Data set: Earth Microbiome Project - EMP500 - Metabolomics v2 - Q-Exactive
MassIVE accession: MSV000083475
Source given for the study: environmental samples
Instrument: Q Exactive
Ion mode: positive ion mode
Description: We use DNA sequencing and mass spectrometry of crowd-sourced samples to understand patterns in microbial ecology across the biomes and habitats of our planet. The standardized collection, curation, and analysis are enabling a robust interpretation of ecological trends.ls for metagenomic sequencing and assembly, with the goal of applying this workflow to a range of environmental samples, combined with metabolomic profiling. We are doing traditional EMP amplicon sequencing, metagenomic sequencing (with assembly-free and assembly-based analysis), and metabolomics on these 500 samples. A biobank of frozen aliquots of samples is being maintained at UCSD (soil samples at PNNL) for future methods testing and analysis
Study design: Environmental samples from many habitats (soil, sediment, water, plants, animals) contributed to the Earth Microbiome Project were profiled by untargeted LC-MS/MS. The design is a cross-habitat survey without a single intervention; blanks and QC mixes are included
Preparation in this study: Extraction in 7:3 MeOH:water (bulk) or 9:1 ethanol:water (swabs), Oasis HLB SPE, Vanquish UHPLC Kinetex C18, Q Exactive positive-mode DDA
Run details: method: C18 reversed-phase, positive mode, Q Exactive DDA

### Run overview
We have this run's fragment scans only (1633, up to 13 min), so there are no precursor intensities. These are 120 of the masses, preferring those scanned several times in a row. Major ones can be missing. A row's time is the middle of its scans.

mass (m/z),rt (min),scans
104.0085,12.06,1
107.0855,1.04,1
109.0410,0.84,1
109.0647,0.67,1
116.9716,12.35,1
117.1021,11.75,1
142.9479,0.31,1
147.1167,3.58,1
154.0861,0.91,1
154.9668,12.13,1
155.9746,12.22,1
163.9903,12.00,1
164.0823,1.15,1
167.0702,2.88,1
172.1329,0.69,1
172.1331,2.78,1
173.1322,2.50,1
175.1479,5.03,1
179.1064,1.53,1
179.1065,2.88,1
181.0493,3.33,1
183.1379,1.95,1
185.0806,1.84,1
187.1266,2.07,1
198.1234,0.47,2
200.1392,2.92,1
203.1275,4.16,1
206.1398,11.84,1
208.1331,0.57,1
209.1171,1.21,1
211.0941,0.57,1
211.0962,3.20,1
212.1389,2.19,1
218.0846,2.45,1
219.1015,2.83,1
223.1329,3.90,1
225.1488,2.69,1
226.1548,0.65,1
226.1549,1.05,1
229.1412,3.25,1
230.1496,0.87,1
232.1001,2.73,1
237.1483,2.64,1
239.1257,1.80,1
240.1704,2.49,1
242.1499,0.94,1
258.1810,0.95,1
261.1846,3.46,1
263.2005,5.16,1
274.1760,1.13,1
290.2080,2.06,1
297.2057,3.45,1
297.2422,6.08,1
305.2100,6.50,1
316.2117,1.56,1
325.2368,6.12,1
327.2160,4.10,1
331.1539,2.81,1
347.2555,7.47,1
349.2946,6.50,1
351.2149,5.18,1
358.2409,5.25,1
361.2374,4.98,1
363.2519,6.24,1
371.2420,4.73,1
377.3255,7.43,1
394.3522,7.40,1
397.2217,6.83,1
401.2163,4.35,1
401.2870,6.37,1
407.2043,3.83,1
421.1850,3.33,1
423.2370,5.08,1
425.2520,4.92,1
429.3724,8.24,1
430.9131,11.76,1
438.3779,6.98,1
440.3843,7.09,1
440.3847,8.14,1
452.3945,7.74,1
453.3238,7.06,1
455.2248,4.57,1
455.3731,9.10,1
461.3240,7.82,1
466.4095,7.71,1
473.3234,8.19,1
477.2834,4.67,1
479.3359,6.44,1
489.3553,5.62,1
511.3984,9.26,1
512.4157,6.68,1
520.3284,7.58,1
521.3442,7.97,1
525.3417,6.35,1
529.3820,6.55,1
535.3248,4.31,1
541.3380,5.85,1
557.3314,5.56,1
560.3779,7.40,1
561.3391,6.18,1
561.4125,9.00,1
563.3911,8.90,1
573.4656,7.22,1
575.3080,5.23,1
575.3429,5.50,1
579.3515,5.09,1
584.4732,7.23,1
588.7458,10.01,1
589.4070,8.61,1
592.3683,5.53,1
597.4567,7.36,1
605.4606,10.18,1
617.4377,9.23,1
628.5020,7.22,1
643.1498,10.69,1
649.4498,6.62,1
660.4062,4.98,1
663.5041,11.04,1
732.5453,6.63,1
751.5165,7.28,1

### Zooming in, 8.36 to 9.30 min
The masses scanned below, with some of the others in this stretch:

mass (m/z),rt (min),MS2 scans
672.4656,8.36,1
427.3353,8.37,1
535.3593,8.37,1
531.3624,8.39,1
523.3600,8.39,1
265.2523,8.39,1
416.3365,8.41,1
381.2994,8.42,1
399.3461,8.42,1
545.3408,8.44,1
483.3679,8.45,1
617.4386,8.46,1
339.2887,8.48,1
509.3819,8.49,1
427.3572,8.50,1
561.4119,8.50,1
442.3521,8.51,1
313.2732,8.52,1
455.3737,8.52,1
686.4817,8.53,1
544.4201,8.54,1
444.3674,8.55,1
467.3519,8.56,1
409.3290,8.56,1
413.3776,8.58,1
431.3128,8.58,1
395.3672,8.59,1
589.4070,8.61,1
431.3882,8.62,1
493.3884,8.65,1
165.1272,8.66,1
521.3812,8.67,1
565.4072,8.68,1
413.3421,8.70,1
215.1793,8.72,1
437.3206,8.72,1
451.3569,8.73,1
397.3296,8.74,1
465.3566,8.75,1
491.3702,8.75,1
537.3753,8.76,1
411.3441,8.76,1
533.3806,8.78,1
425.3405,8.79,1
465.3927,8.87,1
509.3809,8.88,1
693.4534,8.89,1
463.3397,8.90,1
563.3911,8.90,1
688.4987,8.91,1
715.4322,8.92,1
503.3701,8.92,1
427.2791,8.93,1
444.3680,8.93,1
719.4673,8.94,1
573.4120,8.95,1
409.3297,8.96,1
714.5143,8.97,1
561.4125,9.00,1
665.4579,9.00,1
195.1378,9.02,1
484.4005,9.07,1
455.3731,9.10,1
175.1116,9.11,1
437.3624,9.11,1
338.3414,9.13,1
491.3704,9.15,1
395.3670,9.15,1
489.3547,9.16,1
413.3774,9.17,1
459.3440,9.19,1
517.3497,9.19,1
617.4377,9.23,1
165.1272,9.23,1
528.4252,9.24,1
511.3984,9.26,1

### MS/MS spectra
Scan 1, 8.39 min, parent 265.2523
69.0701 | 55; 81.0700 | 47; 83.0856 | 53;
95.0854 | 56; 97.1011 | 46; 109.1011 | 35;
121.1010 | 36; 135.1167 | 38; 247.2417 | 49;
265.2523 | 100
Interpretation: Peaks explained: 247.2417 C18H31+, 97.1011 C7H13+, 95.0854 C7H11+, 83.0856 C6H11+, 81.0700 C6H9+, 69.0701 C5H9+. C18H34O2, seen as [M+H-H2O]+: FA 18:1.

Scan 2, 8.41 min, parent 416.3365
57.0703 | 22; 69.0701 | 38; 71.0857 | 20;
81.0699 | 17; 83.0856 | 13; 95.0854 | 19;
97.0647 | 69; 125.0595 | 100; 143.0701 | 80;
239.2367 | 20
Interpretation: Fragments: 143.0701 C7H11O3+, 125.0595 C7H9O2+, 97.0647 C6H9O+. Ion formula C23H46NO5+; adduct and structure open. Class: Fatty Acyls.

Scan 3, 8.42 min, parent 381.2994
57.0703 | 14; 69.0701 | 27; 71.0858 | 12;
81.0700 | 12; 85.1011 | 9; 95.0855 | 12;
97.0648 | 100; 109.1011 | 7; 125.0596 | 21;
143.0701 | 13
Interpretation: Assigned product ions: 97.0648 C6H9O+, 69.0701 C5H9+. Ion formula C23H41O4+; adduct and structure open.

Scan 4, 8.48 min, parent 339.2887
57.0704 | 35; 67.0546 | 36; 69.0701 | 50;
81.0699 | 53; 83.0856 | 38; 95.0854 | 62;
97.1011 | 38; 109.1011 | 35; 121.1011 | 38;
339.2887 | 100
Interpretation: Assigned product ions: 97.1011 C7H13+, 95.0854 C7H11+, 81.0699 C6H9+, 69.0701 C5H9+. Ion formula C21H39O3+; adduct and structure open. Class: Glycerolipids.

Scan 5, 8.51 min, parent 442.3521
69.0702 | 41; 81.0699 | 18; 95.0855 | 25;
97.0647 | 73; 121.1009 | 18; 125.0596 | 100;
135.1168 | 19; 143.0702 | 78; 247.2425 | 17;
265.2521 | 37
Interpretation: Fragments: 143.0702 C7H11O3+, 125.0596 C7H9O2+. Ion formula C25H48NO5+; adduct and structure open.

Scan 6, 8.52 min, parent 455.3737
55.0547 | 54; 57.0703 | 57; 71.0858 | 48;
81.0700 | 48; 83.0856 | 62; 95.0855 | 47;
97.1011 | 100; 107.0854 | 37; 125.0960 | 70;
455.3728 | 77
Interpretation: Assigned ions: 97.1011 C7H13+, 83.0856 C6H11+, 81.0700 C6H9+, 71.0858 C5H11+, 57.0703 C4H9+, 55.0547 C4H7+. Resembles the [M+H]+ spectrum of Bis(2-ethylhexyl) nonanedioate (CCCCC(CC)COC(=O)CCCCCCCC(=O)OCC(CC)CCCC, m/z 413.3625); the precursor differs by +C2H2O. So [M+H]+ of C27H50O5. Treat the relationship as a lead only.

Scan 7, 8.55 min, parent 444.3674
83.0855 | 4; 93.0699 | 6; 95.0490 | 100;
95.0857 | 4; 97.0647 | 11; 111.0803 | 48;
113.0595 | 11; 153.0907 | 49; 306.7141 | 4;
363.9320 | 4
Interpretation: Best ion formula, uncertain: C25H50NO5+. This ion alone may not settle the call.

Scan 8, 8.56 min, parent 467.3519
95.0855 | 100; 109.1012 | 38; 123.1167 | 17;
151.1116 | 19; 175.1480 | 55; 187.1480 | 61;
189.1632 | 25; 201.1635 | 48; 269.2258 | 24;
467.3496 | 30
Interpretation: Assigned product ions: 201.1635 C15H21+, 187.1480 C14H19+, 175.1480 C13H19+, 95.0855 C7H11+. Level 3: related to the [M+H-H2O]+ ion of methyl betulonate, C=C(C)C1CCC2(C(=O)OC)CCC3(C)C(CCC4C5(C)CCC(=O)C(C)(C)C5CCC43C)C12, with +O (+15.9949 Da). That gives C31H47O3+. Most simply an extra oxygen (hydroxylated or oxidized form), position undetermined. The formula is firmer than the structure.

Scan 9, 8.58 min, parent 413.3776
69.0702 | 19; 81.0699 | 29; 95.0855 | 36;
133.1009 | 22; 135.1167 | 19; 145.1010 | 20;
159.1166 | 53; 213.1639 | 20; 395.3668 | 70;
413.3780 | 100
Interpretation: Fragment formulas: 395.3668 C29H47+, 159.1166 C12H15+, 95.0855 C7H11+, 81.0699 C6H9+. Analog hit: 7alpha-Hydroxycholesterol | CC(C)CCCC(C)C1CCC2C3C(O)C=C4CC(O)CCC4(C)C3CCC12C | [M+H-H2O]+ | delta +28.0313 | +C2H4. That gives C29H49O+.

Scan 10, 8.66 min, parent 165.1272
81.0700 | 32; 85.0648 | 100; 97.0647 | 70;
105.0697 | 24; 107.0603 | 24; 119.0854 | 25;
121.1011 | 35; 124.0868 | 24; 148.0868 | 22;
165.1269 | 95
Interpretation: Ion formula C11H17O+; adduct and structure open.

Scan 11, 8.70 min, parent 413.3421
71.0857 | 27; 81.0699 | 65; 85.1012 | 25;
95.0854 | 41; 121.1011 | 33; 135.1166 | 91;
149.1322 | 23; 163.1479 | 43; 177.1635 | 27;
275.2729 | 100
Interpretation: Assigned product ions: 275.2729 C20H35+, 163.1479 C12H19+, 135.1166 C10H15+, 81.0699 C6H9+. Ion formula C28H45O2+; adduct and structure open.

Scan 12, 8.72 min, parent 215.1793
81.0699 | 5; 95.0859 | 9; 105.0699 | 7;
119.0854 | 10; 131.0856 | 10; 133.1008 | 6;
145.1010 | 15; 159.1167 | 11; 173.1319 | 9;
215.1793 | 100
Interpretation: Assigned ions: 159.1167 C12H15+, 145.1010 C11H13+, 119.0854 C9H11+. Ion formula C16H23+; adduct and structure open.

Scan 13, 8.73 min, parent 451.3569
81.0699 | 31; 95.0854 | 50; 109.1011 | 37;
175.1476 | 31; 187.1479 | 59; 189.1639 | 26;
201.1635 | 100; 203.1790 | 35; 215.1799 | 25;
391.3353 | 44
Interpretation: Peaks explained: 201.1635 C15H21+, 187.1479 C14H19+. Neutral formula C31H48O3 ([M+H-H2O]+); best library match methyl betulonate, SMILES C=C(C)C1CCC2(C(=O)OC)CCC3(C)C(CCC4C5(C)CCC(=O)C(C)(C)C5CCC43C)C12.

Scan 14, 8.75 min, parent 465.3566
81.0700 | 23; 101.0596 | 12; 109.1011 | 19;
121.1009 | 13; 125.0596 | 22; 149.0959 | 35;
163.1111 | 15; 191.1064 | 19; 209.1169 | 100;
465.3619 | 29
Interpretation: Best ion formula, uncertain: C28H49O5+. This ion alone may not settle the call.

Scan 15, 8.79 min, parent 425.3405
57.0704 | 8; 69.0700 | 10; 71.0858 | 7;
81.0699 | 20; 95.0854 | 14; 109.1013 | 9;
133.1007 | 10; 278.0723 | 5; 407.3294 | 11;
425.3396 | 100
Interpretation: Peaks explained: 407.3294 C29H43O+, 133.1007 C10H13+, 109.1013 C8H13+, 95.0854 C7H11+, 81.0699 C6H9+, 69.0700 C5H9+. Ion formula C29H45O2+; adduct and structure open. Class: Steroids and steroid derivatives.

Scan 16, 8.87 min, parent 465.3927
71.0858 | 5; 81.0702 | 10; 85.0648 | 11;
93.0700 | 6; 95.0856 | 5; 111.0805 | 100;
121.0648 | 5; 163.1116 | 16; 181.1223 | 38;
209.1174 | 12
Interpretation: Best ion formula, uncertain: C29H53O4+. This ion alone may not settle the call.

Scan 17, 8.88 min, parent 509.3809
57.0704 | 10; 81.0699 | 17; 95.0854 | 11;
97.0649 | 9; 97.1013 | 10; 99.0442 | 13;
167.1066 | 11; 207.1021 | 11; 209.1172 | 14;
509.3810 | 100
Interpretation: Best ion formula, uncertain: C28H54NaO6+. This ion alone may not settle the call.

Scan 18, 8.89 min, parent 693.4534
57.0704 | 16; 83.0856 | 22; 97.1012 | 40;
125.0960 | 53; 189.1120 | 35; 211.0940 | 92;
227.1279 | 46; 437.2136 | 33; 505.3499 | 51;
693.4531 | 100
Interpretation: Best ion formula, uncertain: C37H66NaO10+.

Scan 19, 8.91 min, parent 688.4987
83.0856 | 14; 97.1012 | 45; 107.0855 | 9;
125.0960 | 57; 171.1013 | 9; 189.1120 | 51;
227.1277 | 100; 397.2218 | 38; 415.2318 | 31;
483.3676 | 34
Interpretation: Fragment formulas: 227.1277 C12H19O4+, 189.1120 C9H17O4+. Best ion formula, uncertain: C37H70NO10+.

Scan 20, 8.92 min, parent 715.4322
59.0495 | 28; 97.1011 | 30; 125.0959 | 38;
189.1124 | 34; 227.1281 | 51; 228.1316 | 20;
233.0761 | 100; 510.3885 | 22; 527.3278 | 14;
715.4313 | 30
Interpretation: Small ions: 97.1011 C7H13+, 59.0495 C3H7O+.

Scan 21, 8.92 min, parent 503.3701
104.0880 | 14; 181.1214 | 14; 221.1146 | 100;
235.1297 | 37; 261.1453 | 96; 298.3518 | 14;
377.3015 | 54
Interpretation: Ranked ion formulas (unconfirmed): C29H52NaO5+, score 0.16.

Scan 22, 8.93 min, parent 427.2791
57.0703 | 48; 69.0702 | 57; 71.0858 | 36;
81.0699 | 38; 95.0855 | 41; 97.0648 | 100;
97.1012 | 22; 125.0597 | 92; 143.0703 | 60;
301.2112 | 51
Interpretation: Ranked ion formulas (unconfirmed): C22H39N2O6+, score 0.24. Small ions: 143.0703 C7H11O3+, 125.0597 C7H9O2+, 97.0648 C6H9O+, 95.0855 C7H11+, 69.0702 C5H9+.

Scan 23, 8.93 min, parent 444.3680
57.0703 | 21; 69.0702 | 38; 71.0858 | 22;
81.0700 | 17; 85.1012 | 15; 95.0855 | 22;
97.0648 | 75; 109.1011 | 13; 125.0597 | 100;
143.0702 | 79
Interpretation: Assigned product ions: 143.0702 C7H11O3+, 125.0597 C7H9O2+. C25H50NO5+; most likely C25H46O5 as [M+NH4]+. No structure assigned. Class: Fatty Acyls.

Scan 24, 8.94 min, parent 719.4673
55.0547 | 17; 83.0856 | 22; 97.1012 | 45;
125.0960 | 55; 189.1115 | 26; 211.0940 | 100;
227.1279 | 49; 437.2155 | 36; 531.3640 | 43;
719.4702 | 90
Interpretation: Best ion formula, uncertain: C39H68NaO10+.

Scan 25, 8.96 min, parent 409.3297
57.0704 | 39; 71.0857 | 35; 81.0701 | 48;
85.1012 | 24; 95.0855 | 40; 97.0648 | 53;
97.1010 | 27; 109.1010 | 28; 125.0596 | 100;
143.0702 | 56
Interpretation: Comes out with scan 23, and together they fit one molecule, C25H46O5, as [M+NH4]+ there and [M+H-H2O]+ here. The ion is then C25H45O4+.
Ranked candidates for C25H44O4 [M+H]+: (2-ethyl-4-hydroxy-5-methylfuran-3-yl) octadecanoate, CCCCCCCCCCCCCCCCCC(=O)Oc1c(CC)oc(C)c1O 0.21; (5-ethyl-4-hydroxy-2-methylfuran-3-yl) octadecanoate, CCCCCCCCCCCCCCCCCC(=O)Oc1c(C)oc(CC)c1O 0.13; none of these 0.66

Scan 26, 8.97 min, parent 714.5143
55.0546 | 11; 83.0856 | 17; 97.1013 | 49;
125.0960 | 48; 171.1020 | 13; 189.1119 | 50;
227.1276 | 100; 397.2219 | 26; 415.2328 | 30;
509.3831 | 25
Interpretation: Assigned product ions: 227.1276 C12H19O4+, 189.1119 C9H17O4+, 97.1013 C7H13+. Best ion formula, uncertain: C39H72NO10+.

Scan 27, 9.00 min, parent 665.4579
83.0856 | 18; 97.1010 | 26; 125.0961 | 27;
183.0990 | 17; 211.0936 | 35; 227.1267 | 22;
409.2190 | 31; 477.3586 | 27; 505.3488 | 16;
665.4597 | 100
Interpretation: Fragment formulas: 409.2190 C20H34NaO7+, 227.1267 C12H19O4+, 211.0936 C9H16NaO4+, 183.0990 C8H16NaO3+, 97.1010 C7H13+, 83.0856 C6H11+. Best ion formula, uncertain: C36H66NaO9+.

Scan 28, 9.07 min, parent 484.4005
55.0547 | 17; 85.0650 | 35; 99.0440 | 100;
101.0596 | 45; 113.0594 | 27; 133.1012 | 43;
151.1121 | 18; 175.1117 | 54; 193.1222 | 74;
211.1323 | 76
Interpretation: Assigned product ions: 211.1323 C12H19O3+, 193.1222 C12H17O2+, 175.1117 C12H15O+, 99.0440 C5H7O2+. C28H54NO5+; most likely C28H50O5 as [M+NH4]+. No structure assigned.

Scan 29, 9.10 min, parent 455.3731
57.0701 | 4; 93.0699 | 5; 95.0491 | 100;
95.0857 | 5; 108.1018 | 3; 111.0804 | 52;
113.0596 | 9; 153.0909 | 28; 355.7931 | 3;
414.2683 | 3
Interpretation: Best ion formula, uncertain: C27H51O5+. This ion alone may not settle the call.

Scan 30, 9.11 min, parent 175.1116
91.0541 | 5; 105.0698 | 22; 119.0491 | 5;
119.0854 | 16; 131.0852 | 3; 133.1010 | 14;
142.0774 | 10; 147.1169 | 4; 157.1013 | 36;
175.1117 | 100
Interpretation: Peaks explained: 157.1013 C12H13+, 133.1010 C10H13+, 119.0854 C9H11+, 119.0491 C8H7O+, 105.0698 C8H9+, 91.0541 C7H7+. Ion formula C12H15O+; adduct and structure open.

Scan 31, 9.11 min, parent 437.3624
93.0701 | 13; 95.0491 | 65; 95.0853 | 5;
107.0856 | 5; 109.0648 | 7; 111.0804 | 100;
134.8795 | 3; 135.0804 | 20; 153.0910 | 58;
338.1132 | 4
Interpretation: Fragment formulas: 153.0910 C9H13O2+, 111.0804 C7H11O+, 95.0491 C6H7O+. Best ion formula, uncertain: C27H49O4+.

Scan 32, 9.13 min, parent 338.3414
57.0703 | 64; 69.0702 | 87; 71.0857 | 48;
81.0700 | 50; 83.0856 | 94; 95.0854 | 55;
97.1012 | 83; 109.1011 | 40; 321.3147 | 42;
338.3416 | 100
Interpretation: Fragments: 97.1012 C7H13+, 83.0856 C6H11+, 69.0702 C5H9+, 57.0703 C4H9+. C22H44NO+; most likely C22H43NO as [M+H]+. No structure assigned. Class: Fatty Acyls.

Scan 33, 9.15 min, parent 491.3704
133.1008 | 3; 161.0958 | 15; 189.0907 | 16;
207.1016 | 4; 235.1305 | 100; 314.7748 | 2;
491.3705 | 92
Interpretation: C28H52NaO5+; most likely C28H52O5 as [M+Na]+. No structure assigned. This scan alone may not settle the call.

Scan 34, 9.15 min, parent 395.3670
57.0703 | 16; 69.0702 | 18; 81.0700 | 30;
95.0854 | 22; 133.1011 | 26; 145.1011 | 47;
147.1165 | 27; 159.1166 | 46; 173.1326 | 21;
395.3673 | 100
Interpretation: Fragments: 159.1166 C12H15+, 145.1011 C11H13+, 81.0700 C6H9+. Ion formula C29H47+; adduct and structure open. Class: Steroids and steroid derivatives.

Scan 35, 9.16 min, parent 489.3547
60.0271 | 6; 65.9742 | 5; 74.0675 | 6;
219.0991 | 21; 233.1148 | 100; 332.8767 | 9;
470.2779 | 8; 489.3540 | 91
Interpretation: Peaks explained: 233.1148 C12H18NaO3+, 219.0991 C11H16NaO3+. Best ion formula, uncertain: C28H50NaO5+.

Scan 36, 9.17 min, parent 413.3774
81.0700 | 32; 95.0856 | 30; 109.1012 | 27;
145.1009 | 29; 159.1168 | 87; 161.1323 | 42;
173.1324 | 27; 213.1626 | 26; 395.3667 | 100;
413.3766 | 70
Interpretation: Fragment formulas: 395.3667 C29H47+, 161.1323 C12H17+, 159.1168 C12H15+, 81.0700 C6H9+. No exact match. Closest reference: 7alpha-Hydroxycholesterol, CC(C)CCCC(C)C1CCC2C3C(O)C=C4CC(O)CCC4(C)C3CCC12C ([M+H-H2O]+ 385.3465), shifted by +28.0313 (+C2H4). Ion formula C29H49O+.

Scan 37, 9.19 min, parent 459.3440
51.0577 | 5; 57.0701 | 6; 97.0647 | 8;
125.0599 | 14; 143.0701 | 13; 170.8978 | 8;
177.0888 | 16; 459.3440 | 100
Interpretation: Ion formula C27H48NaO4+; adduct and structure open. This ion alone may not settle the call.

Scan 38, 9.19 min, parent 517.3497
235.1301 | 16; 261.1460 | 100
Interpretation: Best ion formula, uncertain: C29H50NaO6+. This scan alone may not settle the call.

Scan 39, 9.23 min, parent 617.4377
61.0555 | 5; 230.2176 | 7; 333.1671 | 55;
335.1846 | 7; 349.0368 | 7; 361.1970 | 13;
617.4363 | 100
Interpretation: Best ion formula, uncertain: C35H62NaO7+. This ion alone may not settle the call.

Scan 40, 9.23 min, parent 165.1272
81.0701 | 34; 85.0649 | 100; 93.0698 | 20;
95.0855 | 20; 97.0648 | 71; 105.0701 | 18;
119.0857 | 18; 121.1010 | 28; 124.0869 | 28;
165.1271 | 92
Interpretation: Peaks explained: 97.0648 C6H9O+, 85.0649 C5H9O+, 81.0701 C6H9+. Ion formula C11H17O+; adduct and structure open.

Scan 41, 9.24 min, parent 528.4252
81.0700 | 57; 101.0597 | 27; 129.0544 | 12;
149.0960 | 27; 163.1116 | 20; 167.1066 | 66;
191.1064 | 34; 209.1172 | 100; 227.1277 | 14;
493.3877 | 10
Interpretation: Peaks explained: 209.1172 C12H17O3+, 167.1066 C10H15O2+, 81.0700 C6H9+. C30H58NO6+; most likely C30H54O6 as [M+NH4]+. No structure assigned.

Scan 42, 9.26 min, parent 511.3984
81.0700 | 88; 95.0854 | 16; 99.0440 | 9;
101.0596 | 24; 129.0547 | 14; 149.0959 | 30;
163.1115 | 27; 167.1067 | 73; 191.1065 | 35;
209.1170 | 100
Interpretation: Appears at about the same time as scan 41, and the two masses fit one molecule, C30H54O6, as [M+NH4]+ there and [M+H]+ here. The ion is then C30H55O6+.

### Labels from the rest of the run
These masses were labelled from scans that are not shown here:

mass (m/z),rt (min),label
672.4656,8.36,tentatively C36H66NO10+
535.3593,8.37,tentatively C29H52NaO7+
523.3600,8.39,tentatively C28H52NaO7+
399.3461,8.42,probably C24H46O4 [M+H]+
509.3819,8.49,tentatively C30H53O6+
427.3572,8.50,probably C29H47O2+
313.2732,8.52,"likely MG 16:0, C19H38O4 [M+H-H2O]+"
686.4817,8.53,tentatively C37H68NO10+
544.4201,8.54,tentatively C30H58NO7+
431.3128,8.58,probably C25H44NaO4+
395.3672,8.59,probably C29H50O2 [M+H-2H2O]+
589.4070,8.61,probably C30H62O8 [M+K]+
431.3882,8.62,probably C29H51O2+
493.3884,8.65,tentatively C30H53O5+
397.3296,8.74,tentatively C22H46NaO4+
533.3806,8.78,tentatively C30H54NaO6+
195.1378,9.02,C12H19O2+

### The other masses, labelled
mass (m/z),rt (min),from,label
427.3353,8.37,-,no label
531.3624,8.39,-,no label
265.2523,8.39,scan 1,"putatively FA 18:1, C18H34O2 [M+H-H2O]+"
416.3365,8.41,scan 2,C23H46NO5+
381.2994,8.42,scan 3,C23H41O4+
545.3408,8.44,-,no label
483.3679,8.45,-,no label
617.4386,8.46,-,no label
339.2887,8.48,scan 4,C21H39O3+
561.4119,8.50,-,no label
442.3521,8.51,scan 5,C25H48NO5+
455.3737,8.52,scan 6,probably C27H50O5 [M+H]+
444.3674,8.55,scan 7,tentatively C25H50NO5+
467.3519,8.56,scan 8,C31H47O3+
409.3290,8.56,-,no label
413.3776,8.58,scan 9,C29H49O+
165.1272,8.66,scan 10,C11H17O+
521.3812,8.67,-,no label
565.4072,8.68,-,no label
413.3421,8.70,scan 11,C28H45O2+
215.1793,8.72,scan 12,C16H23+
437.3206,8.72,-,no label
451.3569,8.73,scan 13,"putatively methyl betulonate, C31H48O3 [M+H-H2O]+"
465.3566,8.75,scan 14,tentatively C28H49O5+
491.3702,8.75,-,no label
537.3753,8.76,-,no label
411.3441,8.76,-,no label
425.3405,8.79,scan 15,C29H45O2+
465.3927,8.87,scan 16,tentatively C29H53O4+
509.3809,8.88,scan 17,tentatively C28H54NaO6+
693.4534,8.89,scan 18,tentatively C37H66NaO10+
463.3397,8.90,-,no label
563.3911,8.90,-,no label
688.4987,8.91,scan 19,tentatively C37H70NO10+
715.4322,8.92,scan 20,no label
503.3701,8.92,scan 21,no label
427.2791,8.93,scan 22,no label
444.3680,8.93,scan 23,probably C25H46O5 [M+NH4]+
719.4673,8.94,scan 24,tentatively C39H68NaO10+
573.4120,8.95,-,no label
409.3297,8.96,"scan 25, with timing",probably [M+H-H2O]+ of the molecule that gives 444.3680 (C25H46O5)
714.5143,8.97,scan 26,tentatively C39H72NO10+
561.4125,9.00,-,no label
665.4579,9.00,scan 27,tentatively C36H66NaO9+
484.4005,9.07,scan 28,probably C28H50O5 [M+NH4]+
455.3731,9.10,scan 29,tentatively C27H51O5+
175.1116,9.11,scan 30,C12H15O+
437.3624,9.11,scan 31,tentatively C27H49O4+
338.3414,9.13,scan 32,probably C22H43NO [M+H]+
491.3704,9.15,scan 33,probably C28H52O5 [M+Na]+
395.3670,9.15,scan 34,C29H47+
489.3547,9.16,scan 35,tentatively C28H50NaO5+
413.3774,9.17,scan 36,C29H49O+
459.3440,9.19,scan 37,probably C27H48NaO4+
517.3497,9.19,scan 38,tentatively C29H50NaO6+
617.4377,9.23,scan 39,tentatively C35H62NaO7+
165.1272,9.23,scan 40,C11H17O+
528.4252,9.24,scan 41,probably C30H54O6 [M+NH4]+
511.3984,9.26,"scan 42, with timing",probably [M+H]+ of the molecule that gives 528.4252 (C30H54O6)

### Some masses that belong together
- At 8.93 min, 2 masses probably come from one molecule, C25H46O5: 444.3680 [M+NH4]+ and 409.3297 [M+H-H2O]+.
- At 9.24 min, 2 masses probably come from one molecule, C30H54O6: 528.4252 [M+NH4]+ and 511.3984 [M+H]+.